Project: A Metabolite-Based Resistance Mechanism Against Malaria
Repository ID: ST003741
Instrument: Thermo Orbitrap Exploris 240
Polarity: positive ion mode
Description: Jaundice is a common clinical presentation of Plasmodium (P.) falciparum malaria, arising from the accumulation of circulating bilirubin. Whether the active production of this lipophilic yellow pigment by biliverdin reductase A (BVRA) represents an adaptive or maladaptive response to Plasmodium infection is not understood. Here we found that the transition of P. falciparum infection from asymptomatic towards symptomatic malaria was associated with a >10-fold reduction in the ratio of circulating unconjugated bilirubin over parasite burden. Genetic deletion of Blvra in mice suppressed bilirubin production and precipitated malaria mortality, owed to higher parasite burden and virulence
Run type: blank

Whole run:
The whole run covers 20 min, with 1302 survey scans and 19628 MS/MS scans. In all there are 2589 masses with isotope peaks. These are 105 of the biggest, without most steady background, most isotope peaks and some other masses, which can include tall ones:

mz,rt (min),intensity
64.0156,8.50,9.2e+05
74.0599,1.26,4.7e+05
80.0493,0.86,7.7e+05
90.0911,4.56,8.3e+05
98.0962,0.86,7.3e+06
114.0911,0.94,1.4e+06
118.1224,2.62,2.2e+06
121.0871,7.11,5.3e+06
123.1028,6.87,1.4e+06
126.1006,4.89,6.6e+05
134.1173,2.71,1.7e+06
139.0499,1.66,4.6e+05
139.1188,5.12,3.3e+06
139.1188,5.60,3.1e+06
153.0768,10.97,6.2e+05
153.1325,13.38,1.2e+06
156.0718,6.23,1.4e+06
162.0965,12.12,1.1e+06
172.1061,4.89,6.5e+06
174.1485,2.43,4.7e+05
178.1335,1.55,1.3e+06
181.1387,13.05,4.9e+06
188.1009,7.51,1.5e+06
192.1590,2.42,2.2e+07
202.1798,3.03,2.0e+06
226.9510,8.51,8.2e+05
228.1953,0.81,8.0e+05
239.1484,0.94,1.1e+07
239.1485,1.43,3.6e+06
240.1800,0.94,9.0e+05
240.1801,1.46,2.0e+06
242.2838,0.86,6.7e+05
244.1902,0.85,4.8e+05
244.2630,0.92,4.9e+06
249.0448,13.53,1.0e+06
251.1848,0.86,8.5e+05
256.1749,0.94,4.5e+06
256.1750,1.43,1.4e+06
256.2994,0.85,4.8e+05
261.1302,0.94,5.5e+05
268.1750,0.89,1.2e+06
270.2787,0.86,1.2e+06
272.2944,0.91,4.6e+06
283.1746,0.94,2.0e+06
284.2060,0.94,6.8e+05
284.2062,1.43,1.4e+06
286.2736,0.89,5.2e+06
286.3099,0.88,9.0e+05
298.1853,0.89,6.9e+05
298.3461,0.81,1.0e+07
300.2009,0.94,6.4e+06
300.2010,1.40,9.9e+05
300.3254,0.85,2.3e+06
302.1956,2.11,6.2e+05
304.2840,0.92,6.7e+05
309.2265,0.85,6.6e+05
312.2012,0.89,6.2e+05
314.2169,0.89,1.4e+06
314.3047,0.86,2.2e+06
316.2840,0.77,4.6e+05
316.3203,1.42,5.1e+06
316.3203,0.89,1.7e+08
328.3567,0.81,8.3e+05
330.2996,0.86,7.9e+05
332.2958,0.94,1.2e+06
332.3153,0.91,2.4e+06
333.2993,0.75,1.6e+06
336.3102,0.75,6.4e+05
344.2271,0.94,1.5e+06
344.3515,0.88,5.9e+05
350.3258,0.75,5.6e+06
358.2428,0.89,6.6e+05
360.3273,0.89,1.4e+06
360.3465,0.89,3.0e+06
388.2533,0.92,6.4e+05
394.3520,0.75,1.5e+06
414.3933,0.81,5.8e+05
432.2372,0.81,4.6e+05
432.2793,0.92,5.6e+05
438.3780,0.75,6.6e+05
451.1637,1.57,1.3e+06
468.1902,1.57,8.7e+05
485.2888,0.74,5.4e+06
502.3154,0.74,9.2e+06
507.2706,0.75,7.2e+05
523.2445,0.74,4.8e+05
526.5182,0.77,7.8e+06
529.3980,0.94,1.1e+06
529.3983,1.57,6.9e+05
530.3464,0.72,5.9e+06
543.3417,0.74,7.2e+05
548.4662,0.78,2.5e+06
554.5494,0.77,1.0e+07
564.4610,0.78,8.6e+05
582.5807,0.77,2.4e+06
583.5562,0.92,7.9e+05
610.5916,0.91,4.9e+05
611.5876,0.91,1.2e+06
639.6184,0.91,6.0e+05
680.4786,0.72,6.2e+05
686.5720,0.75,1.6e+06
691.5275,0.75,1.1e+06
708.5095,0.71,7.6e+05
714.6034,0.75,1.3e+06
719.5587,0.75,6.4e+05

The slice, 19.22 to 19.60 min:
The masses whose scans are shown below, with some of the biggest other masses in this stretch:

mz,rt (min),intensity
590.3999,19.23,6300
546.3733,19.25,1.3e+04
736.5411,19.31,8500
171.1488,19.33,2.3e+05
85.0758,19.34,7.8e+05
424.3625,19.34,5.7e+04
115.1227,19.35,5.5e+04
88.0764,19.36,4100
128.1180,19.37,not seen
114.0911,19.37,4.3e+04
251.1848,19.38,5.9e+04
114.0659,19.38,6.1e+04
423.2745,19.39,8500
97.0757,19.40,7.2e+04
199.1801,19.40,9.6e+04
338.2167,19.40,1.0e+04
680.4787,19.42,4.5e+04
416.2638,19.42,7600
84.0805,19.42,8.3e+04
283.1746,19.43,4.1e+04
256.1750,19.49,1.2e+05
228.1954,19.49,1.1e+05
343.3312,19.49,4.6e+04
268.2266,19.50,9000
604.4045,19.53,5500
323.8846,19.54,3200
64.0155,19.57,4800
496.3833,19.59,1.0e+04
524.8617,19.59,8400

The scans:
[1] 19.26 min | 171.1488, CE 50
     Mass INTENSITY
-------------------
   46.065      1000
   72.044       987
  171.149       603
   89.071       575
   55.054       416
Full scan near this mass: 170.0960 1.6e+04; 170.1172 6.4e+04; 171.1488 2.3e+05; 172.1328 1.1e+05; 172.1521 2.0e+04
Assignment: Likely formula C9H18N2O ([M+H]+, ion C9H19N2O+). Class: Organic carbonic acids and derivatives.
Assigned peaks: 46.065 C2H8N+ | 55.054 C4H7+ | 72.044 C3H6NO+ (loss of C6H13N) | 89.071 C3H9N2O+ (loss of C6H10) | 171.149 precursor
Chance of each structure for C9H18N2O [M+H]+: 3-Cyclohexyl-1,1-dimethylurea, CN(C)C(=O)NC1CCCCC1: 0.31 | other: 0.69

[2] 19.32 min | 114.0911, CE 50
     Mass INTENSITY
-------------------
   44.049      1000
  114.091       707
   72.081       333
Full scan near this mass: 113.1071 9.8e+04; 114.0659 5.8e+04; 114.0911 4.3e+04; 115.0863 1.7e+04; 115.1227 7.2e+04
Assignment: The ion is C6H12NO+.
Assigned peaks: 44.049 C2H6N+ (loss of C4H6O) | 72.081 C4H10N+ (loss of C2H2O) | 114.091 precursor

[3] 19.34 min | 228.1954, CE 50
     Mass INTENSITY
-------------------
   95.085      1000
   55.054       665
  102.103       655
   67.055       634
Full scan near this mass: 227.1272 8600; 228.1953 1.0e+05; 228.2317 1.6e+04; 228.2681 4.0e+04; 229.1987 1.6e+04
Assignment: The ion is C13H26NO2+.
Assigned peaks: 55.054 C4H7+ | 67.055 C5H7+ | 95.085 C7H11+

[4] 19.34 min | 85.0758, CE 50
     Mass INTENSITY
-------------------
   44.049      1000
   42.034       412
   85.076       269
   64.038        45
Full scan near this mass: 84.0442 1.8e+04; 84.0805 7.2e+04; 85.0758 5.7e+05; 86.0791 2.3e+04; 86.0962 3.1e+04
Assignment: The ion is C4H9N2+.
Assigned peaks: 42.034 C2H4N+ (loss of C2H5N) | 44.049 C2H6N+ (loss of C2H3N) | 85.076 precursor

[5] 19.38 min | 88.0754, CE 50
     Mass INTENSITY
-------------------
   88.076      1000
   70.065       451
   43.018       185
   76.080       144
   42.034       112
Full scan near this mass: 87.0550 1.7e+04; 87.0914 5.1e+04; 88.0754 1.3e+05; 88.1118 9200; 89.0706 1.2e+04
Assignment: Likely formula C4H9NO ([M+H]+, ion C4H10NO+).
Assigned peaks: 42.034 C2H4N+ (loss of C2H6O) | 43.018 C2H3O+ (loss of C2H7N) | 70.065 C4H8N+ (loss of H2O) | 88.076 precursor
Chance of each structure for C4H9NO [M+H]+: Dimethylacetamide, CC(=O)N(C)C: 0.15 | N-ethylacetamide, CCNC(C)=O: 0.06 | 2-(1-Aziridinyl)ethanol, OCCN1CC1: 0.04 | other: 0.75

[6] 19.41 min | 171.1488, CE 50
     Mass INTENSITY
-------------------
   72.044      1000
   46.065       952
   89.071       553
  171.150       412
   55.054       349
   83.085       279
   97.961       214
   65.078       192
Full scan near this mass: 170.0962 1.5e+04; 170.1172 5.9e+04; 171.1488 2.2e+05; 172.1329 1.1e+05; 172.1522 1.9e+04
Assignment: Best structure, with high confidence: 3-Cyclohexyl-1,1-dimethylurea, CN(C)C(=O)NC1CCCCC1 (C9H18N2O, [M+H]+). Class: Organic carbonic acids and derivatives.
Assigned peaks: 46.065 C2H8N+ | 55.054 C4H7+ | 72.044 C3H6NO+ (loss of C6H13N) | 83.085 C6H11+ (loss of C3H8N2O) | 89.071 C3H9N2O+ (loss of C6H10) | 171.150 precursor
Chance of each structure for C9H18N2O [M+H]+: 3-Cyclohexyl-1,1-dimethylurea, CN(C)C(=O)NC1CCCCC1: 0.92 | other: 0.08

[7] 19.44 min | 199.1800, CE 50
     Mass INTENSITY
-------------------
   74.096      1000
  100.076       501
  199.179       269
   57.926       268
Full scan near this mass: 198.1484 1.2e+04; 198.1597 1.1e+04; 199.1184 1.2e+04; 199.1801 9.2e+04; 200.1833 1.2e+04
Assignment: Likely formula C11H22N2O ([M+H]+, ion C11H23N2O+). Class: Organic carbonic acids and derivatives.
Assigned peaks: 74.096 C4H12N+ | 100.076 C5H10NO+ (loss of C6H13N) | 199.179 precursor
Chance of each structure for C11H22N2O [M+H]+: 3-cyclohexyl-1,1-diethylurea, CCN(CC)C(=O)NC1CCCCC1: 0.34 | other: 0.66

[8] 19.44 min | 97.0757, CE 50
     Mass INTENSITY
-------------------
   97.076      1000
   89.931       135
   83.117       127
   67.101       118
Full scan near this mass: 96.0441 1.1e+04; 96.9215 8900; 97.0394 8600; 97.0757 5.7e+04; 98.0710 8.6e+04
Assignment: The ion is C5H9N2+. A better scan would help confirm this.

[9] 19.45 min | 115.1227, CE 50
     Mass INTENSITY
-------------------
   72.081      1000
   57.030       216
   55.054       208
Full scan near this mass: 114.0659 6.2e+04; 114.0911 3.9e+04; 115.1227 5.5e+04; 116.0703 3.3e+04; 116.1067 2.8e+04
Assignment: The ion is C6H15N2+.
Assigned peaks: 55.054 C4H7+ (loss of C2H8N2) | 72.081 C4H10N+ (loss of C2H5N)

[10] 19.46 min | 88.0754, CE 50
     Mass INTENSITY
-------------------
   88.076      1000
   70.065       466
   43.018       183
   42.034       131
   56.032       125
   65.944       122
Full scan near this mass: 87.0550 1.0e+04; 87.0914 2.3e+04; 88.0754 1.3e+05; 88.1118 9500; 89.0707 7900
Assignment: Likely formula C4H9NO ([M+H]+, ion C4H10NO+).
Assigned peaks: 42.034 C2H4N+ (loss of C2H6O) | 43.018 C2H3O+ (loss of C2H7N) | 70.065 C4H8N+ (loss of H2O) | 88.076 precursor

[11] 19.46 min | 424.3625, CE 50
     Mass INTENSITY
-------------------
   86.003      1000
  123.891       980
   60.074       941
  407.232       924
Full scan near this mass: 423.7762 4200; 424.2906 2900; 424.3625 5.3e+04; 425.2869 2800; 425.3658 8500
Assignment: Tentative composition C22H50NO6+. A better scan would help confirm this. Some main peaks are unassigned, so the spectrum may be mixed.

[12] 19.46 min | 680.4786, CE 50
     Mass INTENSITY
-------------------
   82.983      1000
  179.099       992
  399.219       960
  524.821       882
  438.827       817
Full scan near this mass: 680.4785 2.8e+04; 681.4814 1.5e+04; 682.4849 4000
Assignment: Tentative composition C42H67NO4P+. Another ion of the same compound would help confirm this. Some main peaks are unassigned, so the spectrum may be mixed.

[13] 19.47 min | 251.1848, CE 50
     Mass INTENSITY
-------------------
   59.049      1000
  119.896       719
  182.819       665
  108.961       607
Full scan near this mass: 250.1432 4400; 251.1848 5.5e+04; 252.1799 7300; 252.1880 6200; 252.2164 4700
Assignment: Tentative composition C12H27O5+. Some main peaks are unassigned, so the spectrum may be mixed.

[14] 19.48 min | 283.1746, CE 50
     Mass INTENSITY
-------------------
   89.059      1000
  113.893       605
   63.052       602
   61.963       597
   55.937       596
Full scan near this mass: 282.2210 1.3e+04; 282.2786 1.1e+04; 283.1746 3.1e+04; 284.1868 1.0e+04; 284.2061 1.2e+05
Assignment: Tentative composition C12H27O7+. Some main peaks are unassigned, so the spectrum may be mixed.

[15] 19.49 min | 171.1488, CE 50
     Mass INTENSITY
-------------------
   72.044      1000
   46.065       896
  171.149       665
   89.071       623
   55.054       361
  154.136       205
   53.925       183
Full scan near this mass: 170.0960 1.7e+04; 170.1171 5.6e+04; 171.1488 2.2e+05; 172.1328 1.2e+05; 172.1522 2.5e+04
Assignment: Best structure, with high confidence: 3-Cyclohexyl-1,1-dimethylurea, CN(C)C(=O)NC1CCCCC1 (C9H18N2O, [M+H]+).
Assigned peaks: 46.065 C2H8N+ | 55.054 C4H7+ | 72.044 C3H6NO+ (loss of C6H13N) | 89.071 C3H9N2O+ (loss of C6H10) | 171.149 precursor
Chance of each structure for C9H18N2O [M+H]+: 3-Cyclohexyl-1,1-dimethylurea, CN(C)C(=O)NC1CCCCC1: 0.91 | other: 0.09

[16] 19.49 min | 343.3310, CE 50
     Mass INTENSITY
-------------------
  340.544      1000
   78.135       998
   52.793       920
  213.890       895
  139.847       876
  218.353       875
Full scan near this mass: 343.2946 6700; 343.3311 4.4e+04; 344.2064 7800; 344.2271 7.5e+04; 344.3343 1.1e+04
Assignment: Tentative composition C20H43N2O2+. A better scan would help confirm this. Some main peaks are unassigned, so the spectrum may be mixed.

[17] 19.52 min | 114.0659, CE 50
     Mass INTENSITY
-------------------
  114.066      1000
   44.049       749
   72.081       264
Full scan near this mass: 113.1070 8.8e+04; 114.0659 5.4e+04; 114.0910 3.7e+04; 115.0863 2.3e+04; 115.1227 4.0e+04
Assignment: The ion is C4H8N3O+. A better scan would help confirm this. The spectrum may be mixed.
Assigned peaks: 44.049 C2H6N+ (loss of C2H2N2O) | 114.066 precursor
Chance of each structure for C4H7N3O [M+H]+: Creatinine, CN1CC(=O)NC1=N: 0.23 | other: 0.77

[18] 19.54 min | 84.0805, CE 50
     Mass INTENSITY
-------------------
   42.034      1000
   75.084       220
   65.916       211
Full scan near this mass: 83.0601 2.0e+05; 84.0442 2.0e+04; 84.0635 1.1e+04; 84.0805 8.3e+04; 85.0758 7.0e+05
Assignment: The ion is C5H10N+. May be an in-source fragment.
Assigned peaks: 42.034 C2H4N+ (loss of C3H6)

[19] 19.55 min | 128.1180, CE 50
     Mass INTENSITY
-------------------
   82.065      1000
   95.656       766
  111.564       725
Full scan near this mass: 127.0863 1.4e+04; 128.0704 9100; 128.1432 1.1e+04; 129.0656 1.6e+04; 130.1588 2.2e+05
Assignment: The ion is C6H14N3+. A better scan would help confirm this. Some main peaks are unassigned, so the spectrum may be mixed.

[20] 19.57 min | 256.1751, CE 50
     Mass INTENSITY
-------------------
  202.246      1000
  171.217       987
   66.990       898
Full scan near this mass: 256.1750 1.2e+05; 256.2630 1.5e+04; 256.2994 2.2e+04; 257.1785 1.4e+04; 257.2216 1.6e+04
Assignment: The ion is C10H26NO6+. Another ion of the same compound would help confirm this. Some main peaks are unassigned, so the spectrum may be mixed.

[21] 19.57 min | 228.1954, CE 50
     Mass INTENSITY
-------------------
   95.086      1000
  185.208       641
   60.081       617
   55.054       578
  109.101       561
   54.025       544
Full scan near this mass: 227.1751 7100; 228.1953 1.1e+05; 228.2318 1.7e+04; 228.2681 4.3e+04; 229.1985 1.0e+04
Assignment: The ion is C13H26NO2+.
Assigned peaks: 55.054 C4H7+ | 60.081 C3H10N+ | 95.086 C7H11+ | 109.101 C8H13+

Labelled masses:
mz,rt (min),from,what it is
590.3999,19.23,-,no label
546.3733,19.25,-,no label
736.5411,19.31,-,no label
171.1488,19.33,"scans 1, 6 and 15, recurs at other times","3-Cyclohexyl-1,1-dimethylurea, C9H18N2O [M+H]+ (perhaps background, or a peak's tail)"
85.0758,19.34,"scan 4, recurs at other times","C4H9N2+ (perhaps background, or a peak's tail)"
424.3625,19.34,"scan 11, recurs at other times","tentatively C22H50NO6+ (the spectrum may be mixed) (perhaps background, or a peak's tail)"
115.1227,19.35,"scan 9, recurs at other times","C6H15N2+ (perhaps background, or a peak's tail)"
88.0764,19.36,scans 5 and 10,probably C4H9NO [M+H]+
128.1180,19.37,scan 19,"probably C6H14N3+ (the spectrum may be mixed) (not in the survey scan, so doubtful)"
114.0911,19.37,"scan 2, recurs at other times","C6H12NO+ (perhaps background, or a peak's tail)"
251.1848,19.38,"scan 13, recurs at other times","tentatively C12H27O5+ (the spectrum may be mixed) (perhaps background, or a peak's tail)"
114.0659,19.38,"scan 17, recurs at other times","probably C4H8N3O+ (the spectrum may be mixed) (perhaps background, or a peak's tail)"
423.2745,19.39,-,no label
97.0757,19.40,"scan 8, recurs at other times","probably C5H9N2+ (perhaps background, or a peak's tail)"
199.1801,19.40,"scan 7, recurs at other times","probably C11H22N2O [M+H]+ (perhaps background, or a peak's tail)"
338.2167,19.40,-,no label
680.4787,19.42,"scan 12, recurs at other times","tentatively C42H67NO4P+ (the spectrum may be mixed) (perhaps background, or a peak's tail)"
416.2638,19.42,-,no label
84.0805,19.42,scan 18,C5H10N+
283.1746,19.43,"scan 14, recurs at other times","tentatively C12H27O7+ (the spectrum may be mixed) (perhaps background, or a peak's tail)"
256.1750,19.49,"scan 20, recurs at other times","probably C10H26NO6+ (the spectrum may be mixed) (perhaps background, or a peak's tail)"
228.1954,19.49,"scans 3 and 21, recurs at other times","C13H26NO2+ (perhaps background, or a peak's tail)"
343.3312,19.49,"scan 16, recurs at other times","tentatively C20H43N2O2+ (the spectrum may be mixed) (perhaps background, or a peak's tail)"
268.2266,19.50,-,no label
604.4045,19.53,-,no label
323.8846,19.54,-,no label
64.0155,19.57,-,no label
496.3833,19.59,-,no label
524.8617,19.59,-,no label